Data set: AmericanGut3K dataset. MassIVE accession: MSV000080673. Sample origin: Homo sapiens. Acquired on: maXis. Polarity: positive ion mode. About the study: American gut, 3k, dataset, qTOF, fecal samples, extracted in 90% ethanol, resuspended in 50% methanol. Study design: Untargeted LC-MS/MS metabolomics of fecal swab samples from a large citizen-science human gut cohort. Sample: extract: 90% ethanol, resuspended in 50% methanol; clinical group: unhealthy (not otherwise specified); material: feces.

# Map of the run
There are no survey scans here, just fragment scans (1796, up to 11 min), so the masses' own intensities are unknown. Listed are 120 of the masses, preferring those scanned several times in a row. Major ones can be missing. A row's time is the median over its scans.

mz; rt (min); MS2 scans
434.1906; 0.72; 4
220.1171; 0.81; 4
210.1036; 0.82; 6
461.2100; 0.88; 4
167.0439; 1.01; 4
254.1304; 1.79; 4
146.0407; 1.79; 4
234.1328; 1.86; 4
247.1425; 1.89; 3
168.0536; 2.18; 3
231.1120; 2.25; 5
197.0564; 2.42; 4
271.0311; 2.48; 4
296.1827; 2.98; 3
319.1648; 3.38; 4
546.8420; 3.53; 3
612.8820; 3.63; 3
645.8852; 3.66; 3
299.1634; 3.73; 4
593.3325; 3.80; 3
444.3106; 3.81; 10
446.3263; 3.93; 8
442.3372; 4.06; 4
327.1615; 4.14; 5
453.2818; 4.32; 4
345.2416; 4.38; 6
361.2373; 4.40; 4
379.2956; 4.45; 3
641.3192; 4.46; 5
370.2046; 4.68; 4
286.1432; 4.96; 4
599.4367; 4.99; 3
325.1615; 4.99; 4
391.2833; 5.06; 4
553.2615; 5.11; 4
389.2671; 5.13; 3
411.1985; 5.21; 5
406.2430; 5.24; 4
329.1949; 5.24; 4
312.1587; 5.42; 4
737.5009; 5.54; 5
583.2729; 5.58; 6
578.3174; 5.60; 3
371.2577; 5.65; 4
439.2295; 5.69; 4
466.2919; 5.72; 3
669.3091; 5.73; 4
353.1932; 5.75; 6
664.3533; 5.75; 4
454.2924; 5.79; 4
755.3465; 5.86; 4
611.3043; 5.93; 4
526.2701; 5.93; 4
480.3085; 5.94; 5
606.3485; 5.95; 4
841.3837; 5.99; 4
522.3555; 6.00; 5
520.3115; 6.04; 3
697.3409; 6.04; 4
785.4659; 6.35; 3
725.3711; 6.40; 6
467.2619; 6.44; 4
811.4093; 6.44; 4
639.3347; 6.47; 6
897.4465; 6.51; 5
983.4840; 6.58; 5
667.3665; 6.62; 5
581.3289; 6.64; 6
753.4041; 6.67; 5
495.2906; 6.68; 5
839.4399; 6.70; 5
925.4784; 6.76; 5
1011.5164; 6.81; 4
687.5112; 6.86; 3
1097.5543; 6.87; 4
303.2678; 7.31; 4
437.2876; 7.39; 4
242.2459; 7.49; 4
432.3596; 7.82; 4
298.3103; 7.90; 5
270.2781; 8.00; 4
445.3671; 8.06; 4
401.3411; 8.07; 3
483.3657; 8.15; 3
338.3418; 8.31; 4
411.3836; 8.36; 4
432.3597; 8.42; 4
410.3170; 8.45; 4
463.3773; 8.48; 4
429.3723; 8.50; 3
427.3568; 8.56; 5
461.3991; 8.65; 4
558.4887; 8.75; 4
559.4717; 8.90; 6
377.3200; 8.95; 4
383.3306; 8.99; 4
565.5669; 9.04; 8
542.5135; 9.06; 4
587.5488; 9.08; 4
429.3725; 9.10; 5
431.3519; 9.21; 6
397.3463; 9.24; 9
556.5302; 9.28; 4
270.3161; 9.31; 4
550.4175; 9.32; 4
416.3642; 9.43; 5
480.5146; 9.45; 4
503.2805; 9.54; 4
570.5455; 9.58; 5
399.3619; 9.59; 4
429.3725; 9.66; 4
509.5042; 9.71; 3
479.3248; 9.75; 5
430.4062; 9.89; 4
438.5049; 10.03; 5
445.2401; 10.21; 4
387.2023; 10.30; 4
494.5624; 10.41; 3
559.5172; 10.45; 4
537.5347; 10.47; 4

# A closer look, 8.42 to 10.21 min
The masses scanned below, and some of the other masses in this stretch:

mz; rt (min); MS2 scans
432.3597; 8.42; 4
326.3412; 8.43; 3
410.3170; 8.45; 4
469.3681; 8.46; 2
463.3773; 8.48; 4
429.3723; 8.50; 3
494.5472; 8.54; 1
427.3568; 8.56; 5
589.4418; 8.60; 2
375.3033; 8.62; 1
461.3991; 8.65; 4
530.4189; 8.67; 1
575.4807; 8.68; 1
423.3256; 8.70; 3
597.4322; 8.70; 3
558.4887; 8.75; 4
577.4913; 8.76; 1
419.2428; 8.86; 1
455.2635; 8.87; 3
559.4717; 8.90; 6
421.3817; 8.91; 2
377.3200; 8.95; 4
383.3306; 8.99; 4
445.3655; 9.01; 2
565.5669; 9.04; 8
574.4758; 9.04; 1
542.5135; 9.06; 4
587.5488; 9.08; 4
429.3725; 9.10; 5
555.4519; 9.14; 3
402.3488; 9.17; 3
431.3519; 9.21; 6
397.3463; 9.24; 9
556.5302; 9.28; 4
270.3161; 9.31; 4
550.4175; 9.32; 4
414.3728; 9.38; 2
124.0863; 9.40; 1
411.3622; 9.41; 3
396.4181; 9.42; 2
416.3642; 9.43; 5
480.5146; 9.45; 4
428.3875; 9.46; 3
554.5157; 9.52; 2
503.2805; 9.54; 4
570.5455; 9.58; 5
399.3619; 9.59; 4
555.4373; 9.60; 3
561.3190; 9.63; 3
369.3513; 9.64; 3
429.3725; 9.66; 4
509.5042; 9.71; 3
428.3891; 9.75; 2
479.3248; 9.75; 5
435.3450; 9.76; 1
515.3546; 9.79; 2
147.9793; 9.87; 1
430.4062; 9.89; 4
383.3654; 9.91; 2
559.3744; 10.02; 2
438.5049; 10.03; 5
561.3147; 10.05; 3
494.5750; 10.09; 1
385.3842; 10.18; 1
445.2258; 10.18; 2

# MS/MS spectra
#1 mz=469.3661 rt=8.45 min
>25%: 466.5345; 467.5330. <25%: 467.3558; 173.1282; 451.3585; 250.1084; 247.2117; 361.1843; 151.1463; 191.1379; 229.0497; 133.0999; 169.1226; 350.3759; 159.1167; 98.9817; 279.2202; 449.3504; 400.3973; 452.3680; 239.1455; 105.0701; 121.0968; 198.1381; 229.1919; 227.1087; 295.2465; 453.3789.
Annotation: Tentative composition C31H49O3+. Some main peaks are unassigned, so the spectrum may be mixed.

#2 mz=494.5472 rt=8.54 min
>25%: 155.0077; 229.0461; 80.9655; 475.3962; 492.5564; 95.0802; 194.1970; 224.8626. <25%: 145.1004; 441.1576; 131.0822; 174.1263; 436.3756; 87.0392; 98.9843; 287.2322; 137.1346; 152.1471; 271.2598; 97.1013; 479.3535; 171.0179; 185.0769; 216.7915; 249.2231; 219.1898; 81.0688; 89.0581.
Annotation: Low-mass fragments fit 145.1004 C11H13+, 97.1013 C7H13+.

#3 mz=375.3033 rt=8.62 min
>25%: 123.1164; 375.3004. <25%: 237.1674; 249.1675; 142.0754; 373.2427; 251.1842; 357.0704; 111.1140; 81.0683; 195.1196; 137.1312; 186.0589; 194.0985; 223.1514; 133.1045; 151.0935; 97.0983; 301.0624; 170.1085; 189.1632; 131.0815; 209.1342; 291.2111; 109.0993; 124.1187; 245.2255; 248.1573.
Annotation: Candidate ion formulas, none certain: C28H39+, score 0.12. Low-mass fragments fit 123.1164 C9H15+.

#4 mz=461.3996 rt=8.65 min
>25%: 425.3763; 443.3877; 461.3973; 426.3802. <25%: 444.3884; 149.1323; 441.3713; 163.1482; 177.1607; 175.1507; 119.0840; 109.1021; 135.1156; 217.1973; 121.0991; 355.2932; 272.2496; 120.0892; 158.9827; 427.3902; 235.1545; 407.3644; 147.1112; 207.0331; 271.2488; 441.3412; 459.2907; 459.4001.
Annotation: The ion is C30H53O3+. (p = 1.00).
Peak assignments:
- m/z 461.3973 precursor
- m/z 443.3877 C30H51O2+ (loss of H2O)
- m/z 425.3763 C30H49O+ (loss of 2 H2O)
- m/z 407.3644 C30H47+ (loss of 3 H2O)
- m/z 163.1482 C12H19+
- m/z 149.1323 C11H17+
- m/z 135.1156 C10H15+

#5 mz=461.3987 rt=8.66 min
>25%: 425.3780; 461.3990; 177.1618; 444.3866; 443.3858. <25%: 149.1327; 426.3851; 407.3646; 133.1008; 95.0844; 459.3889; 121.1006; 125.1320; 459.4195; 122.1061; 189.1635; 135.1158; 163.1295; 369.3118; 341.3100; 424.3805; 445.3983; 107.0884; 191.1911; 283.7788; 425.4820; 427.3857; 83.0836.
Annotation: The ion is C30H53O3+. (p = 0.99).
Peak assignments:
- m/z 461.3990 precursor
- m/z 443.3858 C30H51O2+ (loss of H2O)
- m/z 426.3851 C30H50O+•
- m/z 425.3780 C30H49O+ (loss of 2 H2O)
- m/z 407.3646 C30H47+ (loss of 3 H2O)
- m/z 189.1635 C14H21+
- m/z 149.1327 C11H17+
- m/z 135.1158 C10H15+
- m/z 133.1008 C10H13+
- m/z 125.1320 C9H17+
- m/z 121.1006 C9H13+
- m/z 95.0844 C7H11+

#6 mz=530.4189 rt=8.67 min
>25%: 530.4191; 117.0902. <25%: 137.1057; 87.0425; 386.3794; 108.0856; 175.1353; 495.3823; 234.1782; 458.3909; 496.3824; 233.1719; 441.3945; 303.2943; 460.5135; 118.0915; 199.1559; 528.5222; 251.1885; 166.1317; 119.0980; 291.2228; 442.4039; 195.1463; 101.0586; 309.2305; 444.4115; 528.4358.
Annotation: Precursor loses H2O + NH3 to 495.3823.

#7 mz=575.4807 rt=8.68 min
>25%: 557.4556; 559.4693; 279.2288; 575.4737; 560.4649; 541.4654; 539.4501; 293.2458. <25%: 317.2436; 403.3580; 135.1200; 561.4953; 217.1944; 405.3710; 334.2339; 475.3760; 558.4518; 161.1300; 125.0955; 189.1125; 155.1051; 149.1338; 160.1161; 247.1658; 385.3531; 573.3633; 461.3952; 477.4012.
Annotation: Precursor loses NH3 to 558.4518.

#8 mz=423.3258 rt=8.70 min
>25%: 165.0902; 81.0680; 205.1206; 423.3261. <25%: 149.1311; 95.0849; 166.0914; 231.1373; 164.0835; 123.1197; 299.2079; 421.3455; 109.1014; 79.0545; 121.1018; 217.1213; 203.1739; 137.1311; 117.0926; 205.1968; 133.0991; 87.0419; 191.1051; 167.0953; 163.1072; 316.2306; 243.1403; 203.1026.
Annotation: The ion is C29H43O2+. (p = 0.97).
Structure candidates, most likely first:
- Vatiquinone, CC(C)=CCCC(C)=CCCC(C)=CCCC(C)(O)CCC1=C(C)C(=O)C(C)=C(C)C1=O as [M+H-H2O]+ 0.22
- CC(C)=CCCC(C)=CC=CC(C)=CCCC1(C)CCc2c(C)c(O)c(C)c(C)c2O1 as [M+H]+ 0.14
- something else 0.64
Peak assignments:
- m/z 423.3261 precursor
- m/z 231.1373 C15H19O2+
- m/z 217.1213 C14H17O2+
- m/z 205.1206 C13H17O2+
- m/z 191.1051 C12H15O2+
- m/z 165.0902 C10H13O2+
- m/z 121.1018 C9H13+
- m/z 109.1014 C8H13+
- m/z 95.0849 C7H11+
- m/z 79.0545 C6H7+

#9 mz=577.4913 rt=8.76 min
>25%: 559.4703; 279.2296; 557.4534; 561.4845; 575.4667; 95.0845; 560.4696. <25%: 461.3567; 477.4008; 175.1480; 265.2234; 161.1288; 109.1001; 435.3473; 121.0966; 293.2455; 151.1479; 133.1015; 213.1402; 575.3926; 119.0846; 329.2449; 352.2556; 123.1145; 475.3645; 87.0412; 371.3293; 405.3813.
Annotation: Low-mass fragments fit 151.1479 C11H19+, 133.1015 C10H13+, 121.0966 C4H13N2O2+, 119.0846 C9H11+, 95.0845 C7H11+.

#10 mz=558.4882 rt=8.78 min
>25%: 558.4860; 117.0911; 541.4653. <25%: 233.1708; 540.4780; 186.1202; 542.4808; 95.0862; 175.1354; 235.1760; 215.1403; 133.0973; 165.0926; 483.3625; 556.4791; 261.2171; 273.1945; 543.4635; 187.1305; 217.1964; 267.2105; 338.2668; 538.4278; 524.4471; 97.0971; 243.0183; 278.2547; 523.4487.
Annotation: Tentative composition C36H64NO3+.

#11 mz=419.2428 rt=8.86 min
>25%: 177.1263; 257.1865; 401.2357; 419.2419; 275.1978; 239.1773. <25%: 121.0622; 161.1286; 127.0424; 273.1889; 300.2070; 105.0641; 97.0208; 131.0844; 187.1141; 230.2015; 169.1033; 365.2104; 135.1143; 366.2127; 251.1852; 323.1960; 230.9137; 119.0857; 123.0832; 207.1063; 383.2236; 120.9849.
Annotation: Tentative composition C24H35O6+. Possibly formed in the source.

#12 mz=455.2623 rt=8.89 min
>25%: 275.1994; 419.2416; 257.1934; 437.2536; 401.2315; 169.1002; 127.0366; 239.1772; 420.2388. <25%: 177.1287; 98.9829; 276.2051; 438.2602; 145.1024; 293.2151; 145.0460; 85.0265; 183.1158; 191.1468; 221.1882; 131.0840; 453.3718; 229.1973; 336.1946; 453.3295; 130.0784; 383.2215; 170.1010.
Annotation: Tentative composition C24H39O8+. (p = 0.82).
Peak assignments:
- m/z 438.2602 C24H38O7+•
- m/z 437.2536 C24H37O7+ (loss of H2O)
- m/z 419.2416 C24H35O6+ (loss of 2 H2O)
- m/z 401.2315 C24H33O5+ (loss of 3 H2O)
- m/z 383.2215 C24H31O4+
- m/z 336.1946 C19H28O5+•
- m/z 275.1994 C18H27O2+
- m/z 221.1882 C15H25O+
- m/z 183.1158 C14H15+
- m/z 169.1002 C13H13+
- m/z 130.0784 C10H10+•

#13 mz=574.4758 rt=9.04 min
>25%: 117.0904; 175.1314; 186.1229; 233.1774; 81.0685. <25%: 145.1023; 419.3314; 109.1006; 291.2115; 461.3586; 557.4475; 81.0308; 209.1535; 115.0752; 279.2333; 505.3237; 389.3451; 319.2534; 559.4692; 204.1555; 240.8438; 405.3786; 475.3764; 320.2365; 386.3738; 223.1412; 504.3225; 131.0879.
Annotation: Precursor loses NH3 to 557.4475. Low-mass fragments fit 109.1006 C8H13+.

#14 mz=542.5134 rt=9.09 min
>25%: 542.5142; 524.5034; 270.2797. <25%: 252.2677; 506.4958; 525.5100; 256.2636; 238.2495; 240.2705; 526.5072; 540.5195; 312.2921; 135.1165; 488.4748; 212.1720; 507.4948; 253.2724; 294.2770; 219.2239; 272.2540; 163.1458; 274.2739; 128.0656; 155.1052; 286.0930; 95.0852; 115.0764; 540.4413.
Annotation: C33H68NO4+; most likely C33H67NO4 as [M+H]+. No structure assigned. (p = 0.94).
Peak assignments:
- m/z 542.5142 precursor
- m/z 524.5034 C33H66NO3+ (loss of H2O)
- m/z 294.2770 C19H36NO+
- m/z 274.2739 C16H36NO2+
- m/z 270.2797 C17H36NO+
- m/z 256.2636 C16H34NO+
- m/z 252.2677 C17H34N+
- m/z 135.1165 C10H15+
- m/z 95.0852 C7H11+

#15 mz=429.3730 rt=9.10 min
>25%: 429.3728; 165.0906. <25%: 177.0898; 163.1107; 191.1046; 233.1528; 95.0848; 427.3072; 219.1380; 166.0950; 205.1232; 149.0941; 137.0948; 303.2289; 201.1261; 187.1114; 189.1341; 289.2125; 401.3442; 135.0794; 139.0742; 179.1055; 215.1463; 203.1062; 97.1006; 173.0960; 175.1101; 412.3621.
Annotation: The ion is C29H49O2+. (p = 0.99).
Structure candidates, most likely first:
- Cc1c(C)c2c(c(C)c1O)C=CC(C)(CCCC(C)CCCC(C)CCCC(C)C)O2 as [M+H]+ 0.12
- Tocopherylquinone, CC1=C(C)C(=O)C(CCC(C)(O)CCCC(C)CCCC(C)CCCC(C)C)=C(C)C1=O as [M+H-H2O]+ 0.09
- Cc1c(C)c2c(c(C)c1O)CCC(C)(CCCC(C)CCCC(C)CCCC(C)(C)O)O2 as [M+H-H2O]+ 0.04
- 13-hydroxy-alpha-tocopherol, Cc1c(C)c2c(c(C)c1O)CCC(C)(CCCC(C)CCCC(C)CCCC(C)CO)O2 as [M+H-H2O]+ 0.03
- something else 0.72
Peak assignments:
- m/z 429.3728 precursor
- m/z 233.1528 C15H21O2+
- m/z 219.1380 C14H19O2+
- m/z 201.1261 C14H17O+
- m/z 187.1114 C13H15O+
- m/z 179.1055 C11H15O2+
- m/z 177.0898 C11H13O2+
- m/z 165.0906 C10H13O2+
- m/z 163.1107 C11H15O+
- m/z 139.0742 C8H11O2+
- m/z 137.0948 C9H13O+
- m/z 135.0794 C9H11O+
- m/z 95.0848 C7H11+

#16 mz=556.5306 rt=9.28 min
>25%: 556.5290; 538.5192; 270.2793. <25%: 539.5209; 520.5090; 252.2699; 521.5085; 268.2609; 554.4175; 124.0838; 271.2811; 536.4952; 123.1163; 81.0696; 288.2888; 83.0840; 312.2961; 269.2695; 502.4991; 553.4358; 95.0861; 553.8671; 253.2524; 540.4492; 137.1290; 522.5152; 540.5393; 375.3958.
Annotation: C34H70NO4+; most likely C34H69NO4 as [M+H]+. No structure assigned. (p = 0.96). Likely class: Sphingolipids.
Peak assignments:
- m/z 556.5290 precursor
- m/z 538.5192 C34H68NO3+ (loss of H2O)
- m/z 520.5090 C34H66NO2+ (loss of 2 H2O)
- m/z 502.4991 C34H64NO+ (loss of 3 H2O)
- m/z 288.2888 C17H38NO2+
- m/z 270.2793 C17H36NO+
- m/z 253.2524 C17H33O+
- m/z 123.1163 C9H15+
- m/z 95.0861 C7H11+
- m/z 81.0696 C6H9+

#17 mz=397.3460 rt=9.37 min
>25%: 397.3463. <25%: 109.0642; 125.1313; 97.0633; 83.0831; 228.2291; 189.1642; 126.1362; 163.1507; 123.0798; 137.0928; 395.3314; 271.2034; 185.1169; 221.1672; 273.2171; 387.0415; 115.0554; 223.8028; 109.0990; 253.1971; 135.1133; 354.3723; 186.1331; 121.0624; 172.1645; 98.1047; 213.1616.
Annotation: The ion is C28H45O+. (p = 0.92). Likely class: Steroids and steroid derivatives.
Structure candidates, most likely first:
- C=CC(C)CCCC(C)C1CCC2C3CCC4=CC(=O)CCC4(C)C3CCC12C as [M+H]+ 0.14
- CC(C)C(C)C=CC(C)C1CCC2C3CCC4=CC(=O)CCC4(C)C3CCC12C as [M+H]+ 0.11
- CC(C)=C(C)CCC(C)C1CCC2C3CCC4=CC(=O)CCC4(C)C3CCC12C as [M+H]+ 0.09
- C=C(C)C(C)CCC(C)C1CCC2C3CCC4=CC(=O)CCC4(C)C3CCC12C as [M+H]+ 0.09
- 22-hydroxycampest-4-en-3-one, CC(C)C(C)CC(O)C(C)C1CCC2C3CCC4=CC(=O)CCC4(C)C3CCC12C as [M+H-H2O]+ 0.05
- something else 0.52
Peak assignments:
- m/z 397.3463 precursor
- m/z 271.2034 C19H27O+
- m/z 189.1642 C14H21+
- m/z 125.1313 C9H17+
- m/z 123.0798 C8H11O+
- m/z 109.0642 C7H9O+

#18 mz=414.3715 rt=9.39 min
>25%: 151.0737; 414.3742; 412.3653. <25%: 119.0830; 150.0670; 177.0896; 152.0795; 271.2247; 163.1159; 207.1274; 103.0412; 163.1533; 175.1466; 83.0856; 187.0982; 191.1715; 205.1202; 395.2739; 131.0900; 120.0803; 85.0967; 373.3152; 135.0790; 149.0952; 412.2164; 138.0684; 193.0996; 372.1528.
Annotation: Tentative composition C28H48NO+. Another ion of the same compound would help confirm this. Some main peaks are unassigned, so the spectrum may be mixed.

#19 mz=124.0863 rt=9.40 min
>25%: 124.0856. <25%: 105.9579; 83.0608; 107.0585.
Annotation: The ion is C6H10N3+. A better scan would help confirm this.

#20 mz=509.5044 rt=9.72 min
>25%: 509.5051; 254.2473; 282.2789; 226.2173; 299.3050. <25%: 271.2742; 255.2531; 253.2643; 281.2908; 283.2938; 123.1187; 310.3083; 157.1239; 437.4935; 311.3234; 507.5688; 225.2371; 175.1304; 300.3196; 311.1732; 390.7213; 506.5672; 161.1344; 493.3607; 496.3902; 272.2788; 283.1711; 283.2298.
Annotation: C32H65N2O2+; most likely C32H64N2O2 as [M+H]+. No structure assigned. (p = 0.90). Likely class: Fatty Acyls.
Structure candidates for C32H64N2O2 [M+H]+, most likely first:
- N-[2-(tetradecanoylamino)ethyl]hexadecanamide, CCCCCCCCCCCCCCCC(=O)NCCNC(=O)CCCCCCCCCCCCC 0.50
- something else 0.50
Peak assignments:
- m/z 509.5051 precursor
- m/z 310.3083 C20H40NO+
- m/z 299.3050 C18H39N2O+
- m/z 282.2789 C18H36NO+
- m/z 271.2742 C16H35N2O+
- m/z 254.2473 C16H32NO+
- m/z 253.2643 C16H33N2+
- m/z 226.2173 C14H28NO+

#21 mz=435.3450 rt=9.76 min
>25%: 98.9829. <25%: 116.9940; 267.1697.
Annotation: Candidate ion formulas, none certain: C25H48NaO4+, score 0.08.

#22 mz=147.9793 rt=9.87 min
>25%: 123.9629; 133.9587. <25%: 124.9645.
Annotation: Reads as inorganic or metal-containing ion. (p = 0.80)

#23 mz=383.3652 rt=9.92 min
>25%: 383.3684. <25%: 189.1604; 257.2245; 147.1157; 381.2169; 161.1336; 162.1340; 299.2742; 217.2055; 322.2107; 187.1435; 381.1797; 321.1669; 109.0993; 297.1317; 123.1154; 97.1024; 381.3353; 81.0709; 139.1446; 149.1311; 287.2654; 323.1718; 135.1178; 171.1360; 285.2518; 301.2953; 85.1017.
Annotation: Tentative composition C28H47+. A better scan would help confirm this.

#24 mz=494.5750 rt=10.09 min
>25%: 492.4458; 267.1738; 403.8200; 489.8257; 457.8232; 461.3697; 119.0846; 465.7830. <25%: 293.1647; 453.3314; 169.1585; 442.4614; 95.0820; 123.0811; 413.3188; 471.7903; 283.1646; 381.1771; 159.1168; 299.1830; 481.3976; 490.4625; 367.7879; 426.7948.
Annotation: Low-mass fragments fit 159.1168 C12H15+, 123.0811 C8H11O+, 119.0846 C9H11+.

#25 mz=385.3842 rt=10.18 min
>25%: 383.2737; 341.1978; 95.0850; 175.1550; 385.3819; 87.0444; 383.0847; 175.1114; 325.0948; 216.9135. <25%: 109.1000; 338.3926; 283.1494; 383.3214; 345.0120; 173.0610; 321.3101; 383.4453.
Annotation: Low-mass fragments fit 95.0850 C7H11+, 87.0444 C4H7O2+.

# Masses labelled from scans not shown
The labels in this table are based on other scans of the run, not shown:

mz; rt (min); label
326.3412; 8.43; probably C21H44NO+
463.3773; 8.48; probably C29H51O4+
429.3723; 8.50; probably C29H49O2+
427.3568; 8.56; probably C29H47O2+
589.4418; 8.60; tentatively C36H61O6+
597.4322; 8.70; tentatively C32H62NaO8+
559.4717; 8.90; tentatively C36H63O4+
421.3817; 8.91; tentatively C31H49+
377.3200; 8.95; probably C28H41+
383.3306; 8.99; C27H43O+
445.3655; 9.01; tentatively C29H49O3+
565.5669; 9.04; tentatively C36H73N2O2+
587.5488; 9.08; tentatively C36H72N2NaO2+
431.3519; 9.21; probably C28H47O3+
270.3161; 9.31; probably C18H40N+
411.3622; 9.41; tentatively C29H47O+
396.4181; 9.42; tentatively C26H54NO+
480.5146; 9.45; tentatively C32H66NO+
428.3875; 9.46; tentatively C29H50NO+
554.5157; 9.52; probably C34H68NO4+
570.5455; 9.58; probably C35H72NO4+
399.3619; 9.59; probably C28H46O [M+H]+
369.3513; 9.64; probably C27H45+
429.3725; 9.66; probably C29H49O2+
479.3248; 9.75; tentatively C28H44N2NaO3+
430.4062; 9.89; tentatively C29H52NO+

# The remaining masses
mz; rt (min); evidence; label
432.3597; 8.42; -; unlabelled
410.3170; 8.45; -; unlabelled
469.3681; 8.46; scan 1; tentatively C31H49O3+ (the spectrum may be mixed)
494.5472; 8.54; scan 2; unlabelled
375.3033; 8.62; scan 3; unlabelled
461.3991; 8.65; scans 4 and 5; C30H53O3+
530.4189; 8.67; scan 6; unlabelled
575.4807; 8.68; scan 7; unlabelled
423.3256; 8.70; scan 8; C29H43O2+
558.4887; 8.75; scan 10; tentatively C36H64NO3+
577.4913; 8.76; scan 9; unlabelled
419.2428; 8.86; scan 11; tentatively C24H35O6+
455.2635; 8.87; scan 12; tentatively C24H39O8+
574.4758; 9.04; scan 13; unlabelled
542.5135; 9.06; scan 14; probably C33H67NO4 [M+H]+
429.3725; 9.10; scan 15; C29H49O2+
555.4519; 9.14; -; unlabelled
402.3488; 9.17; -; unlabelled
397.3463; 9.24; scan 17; C28H45O+
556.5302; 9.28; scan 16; probably C34H69NO4 [M+H]+
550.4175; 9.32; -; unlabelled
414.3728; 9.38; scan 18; tentatively C28H48NO+ (the spectrum may be mixed)
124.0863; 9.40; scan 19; probably C6H10N3+
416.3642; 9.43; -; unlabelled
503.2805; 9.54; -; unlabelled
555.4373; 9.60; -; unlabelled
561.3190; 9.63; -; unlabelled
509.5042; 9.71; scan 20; probably C32H64N2O2 [M+H]+
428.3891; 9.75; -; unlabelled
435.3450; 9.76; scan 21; unlabelled
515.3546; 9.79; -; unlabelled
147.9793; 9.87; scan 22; probably an inorganic or metal-containing ion
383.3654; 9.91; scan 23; tentatively C28H47+
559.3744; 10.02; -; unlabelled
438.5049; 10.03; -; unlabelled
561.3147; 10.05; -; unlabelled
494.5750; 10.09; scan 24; unlabelled
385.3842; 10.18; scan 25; unlabelled
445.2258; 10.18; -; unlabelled